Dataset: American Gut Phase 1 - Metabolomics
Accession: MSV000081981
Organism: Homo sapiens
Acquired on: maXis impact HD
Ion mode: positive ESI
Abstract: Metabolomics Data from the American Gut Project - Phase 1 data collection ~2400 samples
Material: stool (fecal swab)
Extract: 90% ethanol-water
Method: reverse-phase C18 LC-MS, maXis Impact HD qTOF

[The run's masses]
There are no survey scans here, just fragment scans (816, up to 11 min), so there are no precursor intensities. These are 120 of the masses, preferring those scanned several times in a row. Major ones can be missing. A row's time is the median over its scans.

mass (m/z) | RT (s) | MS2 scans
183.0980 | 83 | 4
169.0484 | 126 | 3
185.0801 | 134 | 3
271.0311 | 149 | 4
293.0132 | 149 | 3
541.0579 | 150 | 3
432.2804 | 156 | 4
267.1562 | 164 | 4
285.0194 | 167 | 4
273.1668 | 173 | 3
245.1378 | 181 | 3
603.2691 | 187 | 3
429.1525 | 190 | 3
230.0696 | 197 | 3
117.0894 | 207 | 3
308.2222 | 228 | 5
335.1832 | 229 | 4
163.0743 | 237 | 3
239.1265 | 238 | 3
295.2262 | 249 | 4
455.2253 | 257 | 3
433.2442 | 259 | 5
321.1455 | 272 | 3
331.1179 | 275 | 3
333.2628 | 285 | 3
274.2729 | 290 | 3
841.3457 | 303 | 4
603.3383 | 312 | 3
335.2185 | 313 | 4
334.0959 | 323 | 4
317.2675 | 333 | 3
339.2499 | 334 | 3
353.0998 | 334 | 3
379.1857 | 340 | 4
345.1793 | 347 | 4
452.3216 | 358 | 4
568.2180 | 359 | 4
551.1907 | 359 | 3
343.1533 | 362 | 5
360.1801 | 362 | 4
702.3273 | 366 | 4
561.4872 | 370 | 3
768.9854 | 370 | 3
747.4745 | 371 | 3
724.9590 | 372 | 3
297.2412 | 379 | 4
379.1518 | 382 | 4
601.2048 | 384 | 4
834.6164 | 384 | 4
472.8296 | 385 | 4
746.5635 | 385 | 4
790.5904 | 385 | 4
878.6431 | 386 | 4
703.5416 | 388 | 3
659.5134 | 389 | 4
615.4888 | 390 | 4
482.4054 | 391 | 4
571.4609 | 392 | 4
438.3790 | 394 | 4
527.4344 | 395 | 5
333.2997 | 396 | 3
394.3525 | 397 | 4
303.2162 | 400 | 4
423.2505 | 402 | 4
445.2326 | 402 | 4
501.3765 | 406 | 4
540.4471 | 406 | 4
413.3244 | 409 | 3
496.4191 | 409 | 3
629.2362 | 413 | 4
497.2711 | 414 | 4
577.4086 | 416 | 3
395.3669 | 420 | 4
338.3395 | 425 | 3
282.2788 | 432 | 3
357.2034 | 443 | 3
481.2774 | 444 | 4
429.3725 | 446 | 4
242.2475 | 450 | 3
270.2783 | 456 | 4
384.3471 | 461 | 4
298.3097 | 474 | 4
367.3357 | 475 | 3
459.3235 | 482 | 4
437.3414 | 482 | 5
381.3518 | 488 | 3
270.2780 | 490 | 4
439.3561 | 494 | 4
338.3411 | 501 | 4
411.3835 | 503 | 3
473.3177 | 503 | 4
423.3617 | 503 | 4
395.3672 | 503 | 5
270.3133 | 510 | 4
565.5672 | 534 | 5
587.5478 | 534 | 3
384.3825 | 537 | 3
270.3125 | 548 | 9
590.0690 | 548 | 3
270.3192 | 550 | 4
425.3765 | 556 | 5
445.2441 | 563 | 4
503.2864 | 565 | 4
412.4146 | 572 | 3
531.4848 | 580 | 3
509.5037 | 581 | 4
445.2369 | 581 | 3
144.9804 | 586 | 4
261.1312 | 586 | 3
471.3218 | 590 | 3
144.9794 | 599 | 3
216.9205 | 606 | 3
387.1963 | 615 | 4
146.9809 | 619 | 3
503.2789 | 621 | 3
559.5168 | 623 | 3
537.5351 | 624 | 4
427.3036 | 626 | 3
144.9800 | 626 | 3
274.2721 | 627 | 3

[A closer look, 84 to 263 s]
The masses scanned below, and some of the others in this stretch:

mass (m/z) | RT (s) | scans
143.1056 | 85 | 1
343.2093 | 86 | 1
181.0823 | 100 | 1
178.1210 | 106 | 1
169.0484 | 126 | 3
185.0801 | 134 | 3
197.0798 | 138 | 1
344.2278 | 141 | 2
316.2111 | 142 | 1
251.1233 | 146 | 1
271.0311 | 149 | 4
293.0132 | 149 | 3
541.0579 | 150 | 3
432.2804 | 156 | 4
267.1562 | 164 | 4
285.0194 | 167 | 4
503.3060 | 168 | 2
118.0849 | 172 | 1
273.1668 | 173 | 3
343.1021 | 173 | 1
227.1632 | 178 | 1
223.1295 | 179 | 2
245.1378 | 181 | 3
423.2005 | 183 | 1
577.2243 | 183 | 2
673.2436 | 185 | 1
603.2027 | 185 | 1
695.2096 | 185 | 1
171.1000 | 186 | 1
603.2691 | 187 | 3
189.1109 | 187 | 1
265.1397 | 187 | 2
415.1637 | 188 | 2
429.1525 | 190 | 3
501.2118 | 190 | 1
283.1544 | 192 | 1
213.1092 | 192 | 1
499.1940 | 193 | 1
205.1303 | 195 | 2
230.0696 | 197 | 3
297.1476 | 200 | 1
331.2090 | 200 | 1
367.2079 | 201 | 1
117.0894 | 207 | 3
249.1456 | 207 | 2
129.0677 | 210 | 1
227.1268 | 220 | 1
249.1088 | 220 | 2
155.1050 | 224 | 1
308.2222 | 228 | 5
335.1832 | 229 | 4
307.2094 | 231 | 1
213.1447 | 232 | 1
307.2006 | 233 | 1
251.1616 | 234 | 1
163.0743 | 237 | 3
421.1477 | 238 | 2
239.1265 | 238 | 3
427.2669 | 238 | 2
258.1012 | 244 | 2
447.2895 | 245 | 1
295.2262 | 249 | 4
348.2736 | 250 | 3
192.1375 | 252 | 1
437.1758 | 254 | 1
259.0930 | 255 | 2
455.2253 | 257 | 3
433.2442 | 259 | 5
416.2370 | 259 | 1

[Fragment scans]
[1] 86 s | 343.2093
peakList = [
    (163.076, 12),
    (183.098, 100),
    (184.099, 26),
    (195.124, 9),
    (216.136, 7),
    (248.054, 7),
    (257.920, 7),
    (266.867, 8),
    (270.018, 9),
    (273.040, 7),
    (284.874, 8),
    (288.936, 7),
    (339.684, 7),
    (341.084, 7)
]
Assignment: Ion formula probably C16H32NaO6+. Confidence 0.63.
Peaks:
- m/z 183.098 C8H16NaO3+ (loss of C8H16O3)
- m/z 163.076 C10H11O2+

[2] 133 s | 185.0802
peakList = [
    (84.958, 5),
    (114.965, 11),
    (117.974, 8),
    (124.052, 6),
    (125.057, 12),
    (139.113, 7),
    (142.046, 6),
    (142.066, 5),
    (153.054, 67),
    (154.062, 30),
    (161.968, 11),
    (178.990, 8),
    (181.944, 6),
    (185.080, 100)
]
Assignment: [M+H]+ of C9H12O4; best candidate, uncertain: 3,4,5-Trimethoxyphenol, COc1cc(O)cc(OC)c1OC. Confidence 0.57.
Peaks:
- m/z 185.080 C9H13O4+ (precursor)
- m/z 154.062 C8H10O3+•
- m/z 153.054 C8H9O3+ (loss of CH4O)
Ranked candidates for C9H12O4 [M+H]+:
- 0.57 3,4,5-Trimethoxyphenol, COc1cc(O)cc(OC)c1OC
- 0.06 2,4,5-trimethoxyphenol, COc1cc(OC)c(OC)cc1O
- 0.04 2,3,5-trimethoxyphenol, COc1cc(O)c(OC)c(OC)c1
- 0.03 2,4,6-Trimethoxyphenol, COc1cc(OC)c(O)c(OC)c1
- 0.30 not listed

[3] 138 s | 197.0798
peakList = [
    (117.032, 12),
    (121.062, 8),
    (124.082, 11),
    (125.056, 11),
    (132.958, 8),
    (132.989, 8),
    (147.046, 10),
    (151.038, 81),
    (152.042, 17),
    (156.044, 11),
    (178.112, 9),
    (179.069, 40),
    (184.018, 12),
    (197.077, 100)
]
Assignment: Mass differences fit H2O to 179.069, C2H6O to 151.038. Tentative formulas, best first: C10H13O4+, score 0.31.

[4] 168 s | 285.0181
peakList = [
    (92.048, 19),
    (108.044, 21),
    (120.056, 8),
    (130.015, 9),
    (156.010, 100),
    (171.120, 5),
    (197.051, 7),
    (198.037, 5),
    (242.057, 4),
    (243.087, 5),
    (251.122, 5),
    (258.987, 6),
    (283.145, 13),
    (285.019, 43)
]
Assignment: Tentative formulas, best first: C12H11Cl2N2O2+, score 0.16.

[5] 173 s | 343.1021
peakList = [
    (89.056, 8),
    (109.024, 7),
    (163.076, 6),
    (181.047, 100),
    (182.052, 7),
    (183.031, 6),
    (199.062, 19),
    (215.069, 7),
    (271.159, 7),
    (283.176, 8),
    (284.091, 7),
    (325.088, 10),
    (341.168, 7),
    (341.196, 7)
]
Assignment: Ion formula probably C15H19O9+. Some main peaks are unassigned, so the spectrum may be mixed.

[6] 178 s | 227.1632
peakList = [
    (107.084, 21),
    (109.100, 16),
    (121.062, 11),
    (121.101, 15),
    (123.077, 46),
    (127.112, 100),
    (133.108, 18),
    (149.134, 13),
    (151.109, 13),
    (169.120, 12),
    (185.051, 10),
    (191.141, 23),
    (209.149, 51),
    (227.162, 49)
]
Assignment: Ion formula probably C13H23O3+.

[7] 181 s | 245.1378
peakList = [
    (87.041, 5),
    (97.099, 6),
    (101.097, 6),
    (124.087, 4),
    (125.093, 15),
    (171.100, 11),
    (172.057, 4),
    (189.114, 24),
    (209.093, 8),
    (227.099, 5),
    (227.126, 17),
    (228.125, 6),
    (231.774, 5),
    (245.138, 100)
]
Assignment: Ion formula probably C12H21O5+.

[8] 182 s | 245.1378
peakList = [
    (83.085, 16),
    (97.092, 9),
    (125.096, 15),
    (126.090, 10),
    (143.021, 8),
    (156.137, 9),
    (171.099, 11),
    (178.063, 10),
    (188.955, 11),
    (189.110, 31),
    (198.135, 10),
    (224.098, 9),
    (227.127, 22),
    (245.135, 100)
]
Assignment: Mass differences fit H2O to 227.127, C6H10O5 to 83.085. Small ions: 83.085 C6H11+.

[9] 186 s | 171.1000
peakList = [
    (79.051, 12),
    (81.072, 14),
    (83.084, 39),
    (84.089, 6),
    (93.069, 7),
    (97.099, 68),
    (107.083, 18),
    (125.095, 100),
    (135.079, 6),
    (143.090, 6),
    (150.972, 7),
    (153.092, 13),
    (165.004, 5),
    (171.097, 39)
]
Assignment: Mass differences fit CH2O2 to 125.095, CH2O2 + H2O to 107.083, C2H2O3 to 97.099. Small ions: 93.069 C7H9+.

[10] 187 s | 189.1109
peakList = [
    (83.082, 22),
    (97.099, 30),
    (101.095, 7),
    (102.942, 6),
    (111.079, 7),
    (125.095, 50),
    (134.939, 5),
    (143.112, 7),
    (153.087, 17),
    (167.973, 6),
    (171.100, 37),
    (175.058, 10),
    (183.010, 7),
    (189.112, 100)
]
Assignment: Ion formula C9H17O4+; adduct and structure open. This scan alone may not settle the call.

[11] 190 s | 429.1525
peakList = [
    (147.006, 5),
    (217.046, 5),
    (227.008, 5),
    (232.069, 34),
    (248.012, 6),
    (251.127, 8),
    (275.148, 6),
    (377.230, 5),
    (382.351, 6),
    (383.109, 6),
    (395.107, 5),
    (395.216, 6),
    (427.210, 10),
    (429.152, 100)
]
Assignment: Ion formula C21H26NaO8+; adduct and structure open.

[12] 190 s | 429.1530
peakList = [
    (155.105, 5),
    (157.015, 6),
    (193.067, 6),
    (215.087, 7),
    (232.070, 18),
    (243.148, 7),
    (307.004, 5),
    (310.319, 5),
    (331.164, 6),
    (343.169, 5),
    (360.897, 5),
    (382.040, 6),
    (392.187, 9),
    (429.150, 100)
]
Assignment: Ion formula probably C21H26NaO8+. This scan alone may not settle the call.

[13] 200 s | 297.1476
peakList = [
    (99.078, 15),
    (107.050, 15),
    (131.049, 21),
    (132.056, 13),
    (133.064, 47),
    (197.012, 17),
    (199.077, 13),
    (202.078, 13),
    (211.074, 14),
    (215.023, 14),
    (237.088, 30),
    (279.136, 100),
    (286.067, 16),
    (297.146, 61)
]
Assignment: Ion formula C19H21O3+; adduct and structure open. Confidence 0.98.
Peaks:
- m/z 297.146 C19H21O3+ (precursor)
- m/z 279.136 C19H19O2+ (loss of H2O)
- m/z 211.074 C14H11O2+ (loss of C5H10O)
- m/z 202.078 C16H10+•
- m/z 133.064 C9H9O+ (loss of C10H12O2)
- m/z 132.056 C9H8O+•
- m/z 131.049 C9H7O+ (loss of C10H14O2)
Ranked candidates for C19H20O3 [M+H]+:
- 0.10 Cryptotanshinone, CC1COC2=C1C(=O)C(=O)c1c2ccc2c1CCCC2(C)C
- 0.90 not listed

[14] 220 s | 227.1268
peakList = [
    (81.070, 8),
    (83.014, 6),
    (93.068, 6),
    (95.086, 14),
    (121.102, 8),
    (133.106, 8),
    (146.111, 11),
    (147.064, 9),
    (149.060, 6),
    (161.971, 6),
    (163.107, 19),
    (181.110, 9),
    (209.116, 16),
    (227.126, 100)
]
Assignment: Ion formula probably C12H19O4+. This spectrum alone may not be enough to confirm it.

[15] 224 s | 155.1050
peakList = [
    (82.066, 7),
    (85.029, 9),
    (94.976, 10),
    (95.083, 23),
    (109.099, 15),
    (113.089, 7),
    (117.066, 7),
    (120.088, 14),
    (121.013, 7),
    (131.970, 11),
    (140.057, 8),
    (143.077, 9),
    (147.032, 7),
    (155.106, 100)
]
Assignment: Mass differences fit CH2O2 to 109.099, C2H4O2 to 95.083. Small ions: 85.029 C4H5O2+.

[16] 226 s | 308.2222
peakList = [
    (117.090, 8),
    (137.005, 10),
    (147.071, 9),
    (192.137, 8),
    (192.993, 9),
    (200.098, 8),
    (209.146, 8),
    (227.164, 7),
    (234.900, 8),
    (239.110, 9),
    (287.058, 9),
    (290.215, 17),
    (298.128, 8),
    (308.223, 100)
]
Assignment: Ion formula probably C18H30NO3+.

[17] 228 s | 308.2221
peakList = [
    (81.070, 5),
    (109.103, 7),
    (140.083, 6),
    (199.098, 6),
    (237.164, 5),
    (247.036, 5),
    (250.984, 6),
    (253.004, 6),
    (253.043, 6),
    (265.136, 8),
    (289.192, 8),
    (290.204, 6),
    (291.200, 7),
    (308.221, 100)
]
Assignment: Ion formula probably C18H30NO3+.

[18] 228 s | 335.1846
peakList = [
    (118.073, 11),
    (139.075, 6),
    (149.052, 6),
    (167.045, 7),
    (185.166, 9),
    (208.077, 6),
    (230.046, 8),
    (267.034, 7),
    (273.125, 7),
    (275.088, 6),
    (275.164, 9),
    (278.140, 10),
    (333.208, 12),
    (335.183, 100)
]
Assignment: Ion formula C19H27O5+; adduct and structure open. This scan alone may not settle the call.

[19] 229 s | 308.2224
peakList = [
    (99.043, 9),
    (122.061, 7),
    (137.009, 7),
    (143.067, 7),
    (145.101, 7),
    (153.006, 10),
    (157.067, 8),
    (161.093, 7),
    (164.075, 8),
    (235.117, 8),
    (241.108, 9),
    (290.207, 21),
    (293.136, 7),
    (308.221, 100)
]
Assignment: Ion formula probably C18H30NO3+.

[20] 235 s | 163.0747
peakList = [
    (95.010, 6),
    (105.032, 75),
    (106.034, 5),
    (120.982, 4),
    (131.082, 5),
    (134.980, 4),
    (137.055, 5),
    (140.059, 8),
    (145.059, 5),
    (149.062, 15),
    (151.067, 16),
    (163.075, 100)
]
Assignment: Ion formula C10H11O2+; adduct and structure open. This scan alone may not settle the call. Some main peaks are unassigned, so the spectrum may be mixed.

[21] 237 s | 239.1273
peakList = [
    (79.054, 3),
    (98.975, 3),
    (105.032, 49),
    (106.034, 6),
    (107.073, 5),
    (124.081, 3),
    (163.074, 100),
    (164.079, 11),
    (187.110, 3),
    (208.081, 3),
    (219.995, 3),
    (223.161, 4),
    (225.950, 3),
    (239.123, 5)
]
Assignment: Ion C13H19O4+, likely [M+H]+ of C13H18O4; structure open. Confidence 0.81. Likely class: Benzene and substituted derivatives. This scan alone may not settle the call.
Peaks:
- m/z 163.074 C10H11O2+ (loss of C3H8O2)
Ranked candidates for C13H18O4 [M+H]+:
- 0.12 3-(3-hydroxypropoxy)propyl benzoate, O=C(OCCCOCCCO)c1ccccc1
- 0.06 1-(2-hydroxypropoxy)propan-2-yl benzoate, CC(O)COCC(C)OC(=O)c1ccccc1
- 0.05 1-(1-hydroxypropan-2-yloxy)propan-2-yl benzoate, CC(CO)OCC(C)OC(=O)c1ccccc1
- 0.04 2-(2-hydroxypropoxy)propyl benzoate, CC(O)COC(C)COC(=O)c1ccccc1
- 0.73 not listed

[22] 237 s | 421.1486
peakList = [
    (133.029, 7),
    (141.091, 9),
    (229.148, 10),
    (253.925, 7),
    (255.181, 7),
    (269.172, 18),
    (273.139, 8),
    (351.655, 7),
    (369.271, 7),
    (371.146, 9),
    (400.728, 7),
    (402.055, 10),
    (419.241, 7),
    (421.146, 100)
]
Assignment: Small ions: 141.091 C8H13O2+.

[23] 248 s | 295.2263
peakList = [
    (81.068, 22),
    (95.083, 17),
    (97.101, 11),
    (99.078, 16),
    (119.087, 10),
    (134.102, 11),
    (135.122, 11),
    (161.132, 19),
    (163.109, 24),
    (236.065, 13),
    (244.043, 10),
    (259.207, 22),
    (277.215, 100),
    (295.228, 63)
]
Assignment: Ion formula C18H31O3+; adduct and structure open.

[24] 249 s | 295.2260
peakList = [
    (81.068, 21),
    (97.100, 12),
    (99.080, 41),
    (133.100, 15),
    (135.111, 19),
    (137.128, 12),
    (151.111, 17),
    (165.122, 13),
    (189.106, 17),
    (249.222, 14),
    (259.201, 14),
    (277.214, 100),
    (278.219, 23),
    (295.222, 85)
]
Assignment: Mass differences fit H2O to 277.214. Tentative formulas, best first: C18H31O3+, score 0.90. If right, neutral C18H30O3, [M+H]+. If C18H31O3+: peaks explained: 277.214 C18H29O2+, 249.222 C17H29O+, 151.111 C10H15O+, 99.080 C6H11O+, 97.100 C7H13+. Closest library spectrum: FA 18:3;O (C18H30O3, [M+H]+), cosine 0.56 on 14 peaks; too weak to name it.

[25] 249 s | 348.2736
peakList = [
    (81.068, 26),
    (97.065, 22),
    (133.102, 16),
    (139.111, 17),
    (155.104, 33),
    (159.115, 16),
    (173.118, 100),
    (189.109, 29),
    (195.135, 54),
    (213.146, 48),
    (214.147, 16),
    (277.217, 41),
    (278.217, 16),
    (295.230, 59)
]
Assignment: Ion C18H38NO5+, likely [M+NH4]+ of C18H34O5; structure open. Some main peaks are unassigned, so the spectrum may be mixed.

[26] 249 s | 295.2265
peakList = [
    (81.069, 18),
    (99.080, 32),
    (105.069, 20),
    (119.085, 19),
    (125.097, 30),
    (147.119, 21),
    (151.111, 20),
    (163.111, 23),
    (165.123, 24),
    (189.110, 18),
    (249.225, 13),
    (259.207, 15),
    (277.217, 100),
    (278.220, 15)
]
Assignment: Tentative formulas, best first: C18H31O3+, score 0.93. If C18H31O3+: peaks explained: 277.217 C18H29O2+, 163.111 C11H15O+, 151.111 C10H15O+, 125.097 C8H13O+, 119.085 C9H11+, 105.069 C8H9+, 99.080 C6H11O+. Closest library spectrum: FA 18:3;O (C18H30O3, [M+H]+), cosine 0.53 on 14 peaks; too weak to name it.

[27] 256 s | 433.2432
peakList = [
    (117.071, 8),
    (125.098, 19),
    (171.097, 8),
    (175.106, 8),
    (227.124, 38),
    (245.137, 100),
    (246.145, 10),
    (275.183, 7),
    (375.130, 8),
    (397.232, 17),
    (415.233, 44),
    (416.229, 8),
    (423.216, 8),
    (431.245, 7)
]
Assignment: Ion formula probably C21H37O9+.
Peaks:
- m/z 415.233 C21H35O8+ (loss of H2O)
- m/z 245.137 C12H21O5+ (loss of C9H16O4)

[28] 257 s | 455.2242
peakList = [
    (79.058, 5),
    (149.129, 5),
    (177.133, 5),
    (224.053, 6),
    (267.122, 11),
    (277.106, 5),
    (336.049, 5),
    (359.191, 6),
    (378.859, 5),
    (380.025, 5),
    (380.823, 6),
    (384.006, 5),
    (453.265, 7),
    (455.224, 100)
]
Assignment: Ion formula C21H36NaO9+; adduct and structure open. This ion alone may not settle the call.

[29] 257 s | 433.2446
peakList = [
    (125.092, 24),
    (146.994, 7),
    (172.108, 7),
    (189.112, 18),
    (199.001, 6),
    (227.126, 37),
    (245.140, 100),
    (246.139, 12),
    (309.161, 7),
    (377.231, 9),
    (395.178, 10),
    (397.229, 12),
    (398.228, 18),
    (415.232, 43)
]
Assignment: Ion formula probably C21H37O9+. This scan alone may not settle the call.

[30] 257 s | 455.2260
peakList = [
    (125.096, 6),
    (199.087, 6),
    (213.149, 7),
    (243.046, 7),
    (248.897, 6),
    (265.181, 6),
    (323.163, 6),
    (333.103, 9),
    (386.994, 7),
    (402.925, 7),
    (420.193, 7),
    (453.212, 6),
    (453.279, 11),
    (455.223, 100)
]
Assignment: Ion formula C21H36NaO9+; adduct and structure open. This ion alone may not settle the call.

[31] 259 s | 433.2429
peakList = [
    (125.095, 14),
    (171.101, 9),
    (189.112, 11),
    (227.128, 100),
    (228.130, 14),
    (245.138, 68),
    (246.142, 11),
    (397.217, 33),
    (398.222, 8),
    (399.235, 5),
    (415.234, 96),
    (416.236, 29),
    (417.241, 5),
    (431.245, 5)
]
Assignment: Ion formula probably C21H37O9+.
Peaks:
- m/z 415.234 C21H35O8+ (loss of H2O)
- m/z 245.138 C12H21O5+ (loss of C9H16O4)
- m/z 227.128 C12H19O4+
- m/z 189.112 C9H17O4+
- m/z 171.101 C9H15O3+
- m/z 125.095 C8H13O+

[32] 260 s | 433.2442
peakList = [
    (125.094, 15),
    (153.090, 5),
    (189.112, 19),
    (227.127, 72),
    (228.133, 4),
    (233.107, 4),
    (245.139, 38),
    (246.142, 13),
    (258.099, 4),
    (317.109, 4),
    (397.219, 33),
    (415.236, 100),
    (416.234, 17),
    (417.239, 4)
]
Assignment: Ion formula C21H37O9+; adduct and structure open. Confidence 0.90. Likely class: Glycerolipids. This scan alone may not settle the call.
Peaks:
- m/z 397.219 C21H33O7+ (loss of 2 H2O)
- m/z 245.139 C12H21O5+ (loss of C9H16O4)
- m/z 227.127 C12H19O4+
- m/z 189.112 C9H17O4+
- m/z 153.090 C9H13O2+

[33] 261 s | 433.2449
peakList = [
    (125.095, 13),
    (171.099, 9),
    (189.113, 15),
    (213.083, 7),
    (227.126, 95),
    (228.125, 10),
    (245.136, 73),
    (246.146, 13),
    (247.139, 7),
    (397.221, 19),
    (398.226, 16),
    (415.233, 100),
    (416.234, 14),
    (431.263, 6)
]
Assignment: Ion formula probably C21H37O9+.
Peaks:
- m/z 415.233 C21H35O8+ (loss of H2O)
- m/z 397.221 C21H33O7+ (loss of 2 H2O)
- m/z 227.126 C12H19O4+
- m/z 189.113 C9H17O4+
- m/z 125.095 C8H13O+

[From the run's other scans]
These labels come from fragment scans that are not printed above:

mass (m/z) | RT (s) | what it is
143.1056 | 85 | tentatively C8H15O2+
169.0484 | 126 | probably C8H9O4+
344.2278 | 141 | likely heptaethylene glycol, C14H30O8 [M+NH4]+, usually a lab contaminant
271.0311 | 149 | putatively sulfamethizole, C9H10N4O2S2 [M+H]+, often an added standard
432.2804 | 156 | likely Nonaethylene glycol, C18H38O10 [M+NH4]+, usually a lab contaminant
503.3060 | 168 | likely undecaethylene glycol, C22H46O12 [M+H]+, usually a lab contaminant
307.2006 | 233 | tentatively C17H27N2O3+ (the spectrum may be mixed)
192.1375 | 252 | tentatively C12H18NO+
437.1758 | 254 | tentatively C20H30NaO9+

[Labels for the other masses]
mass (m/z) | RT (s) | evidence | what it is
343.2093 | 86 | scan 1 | tentatively C16H32NaO6+
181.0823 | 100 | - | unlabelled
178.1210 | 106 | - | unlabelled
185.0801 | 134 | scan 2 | tentatively 3,4,5-Trimethoxyphenol, C9H12O4 [M+H]+
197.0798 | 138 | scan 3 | unlabelled
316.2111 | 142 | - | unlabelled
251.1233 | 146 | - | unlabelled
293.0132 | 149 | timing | probably [M+Na]+ of the molecule that gives 271.0311 (putatively sulfamethizole), often an added standard
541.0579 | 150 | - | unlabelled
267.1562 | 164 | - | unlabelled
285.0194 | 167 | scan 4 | unlabelled
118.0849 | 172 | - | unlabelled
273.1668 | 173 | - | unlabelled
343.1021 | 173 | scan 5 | tentatively C15H19O9+ (the spectrum may be mixed)
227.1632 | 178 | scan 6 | tentatively C13H23O3+
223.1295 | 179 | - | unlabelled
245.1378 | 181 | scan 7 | tentatively C12H21O5+
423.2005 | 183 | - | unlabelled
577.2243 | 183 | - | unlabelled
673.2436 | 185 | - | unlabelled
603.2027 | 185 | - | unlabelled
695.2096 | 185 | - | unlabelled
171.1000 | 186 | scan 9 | unlabelled
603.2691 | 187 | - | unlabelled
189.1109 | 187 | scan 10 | probably C9H17O4+
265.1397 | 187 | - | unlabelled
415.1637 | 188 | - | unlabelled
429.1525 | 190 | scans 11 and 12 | probably C21H26NaO8+
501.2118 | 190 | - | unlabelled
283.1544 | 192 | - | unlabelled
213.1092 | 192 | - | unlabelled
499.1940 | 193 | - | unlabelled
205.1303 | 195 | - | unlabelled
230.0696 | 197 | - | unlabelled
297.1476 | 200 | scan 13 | C19H21O3+
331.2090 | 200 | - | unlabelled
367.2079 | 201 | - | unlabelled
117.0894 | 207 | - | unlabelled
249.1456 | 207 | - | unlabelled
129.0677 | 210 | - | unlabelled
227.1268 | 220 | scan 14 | tentatively C12H19O4+
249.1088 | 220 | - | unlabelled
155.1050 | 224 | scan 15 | unlabelled
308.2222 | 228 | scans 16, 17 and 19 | tentatively C18H30NO3+
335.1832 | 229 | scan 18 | probably C19H27O5+
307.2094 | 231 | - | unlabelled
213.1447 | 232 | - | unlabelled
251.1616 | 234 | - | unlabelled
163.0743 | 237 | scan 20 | probably C10H11O2+ (the spectrum may be mixed)
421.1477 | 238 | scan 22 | unlabelled
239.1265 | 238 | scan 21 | probably C13H18O4 [M+H]+
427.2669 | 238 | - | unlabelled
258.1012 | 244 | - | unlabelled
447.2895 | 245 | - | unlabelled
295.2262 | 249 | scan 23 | probably C18H31O3+
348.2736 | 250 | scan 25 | probably C18H34O5 [M+NH4]+ (the spectrum may be mixed)
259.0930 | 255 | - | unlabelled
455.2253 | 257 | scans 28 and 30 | probably C21H36NaO9+
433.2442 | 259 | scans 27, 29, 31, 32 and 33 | tentatively C21H37O9+
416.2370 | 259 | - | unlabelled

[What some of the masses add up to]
- At 149 s, 2 masses probably come from one molecule, putatively sulfamethizole (C9H10N4O2S2), often an added standard: 271.0311 [M+H]+ and 293.0132 [M+Na]+.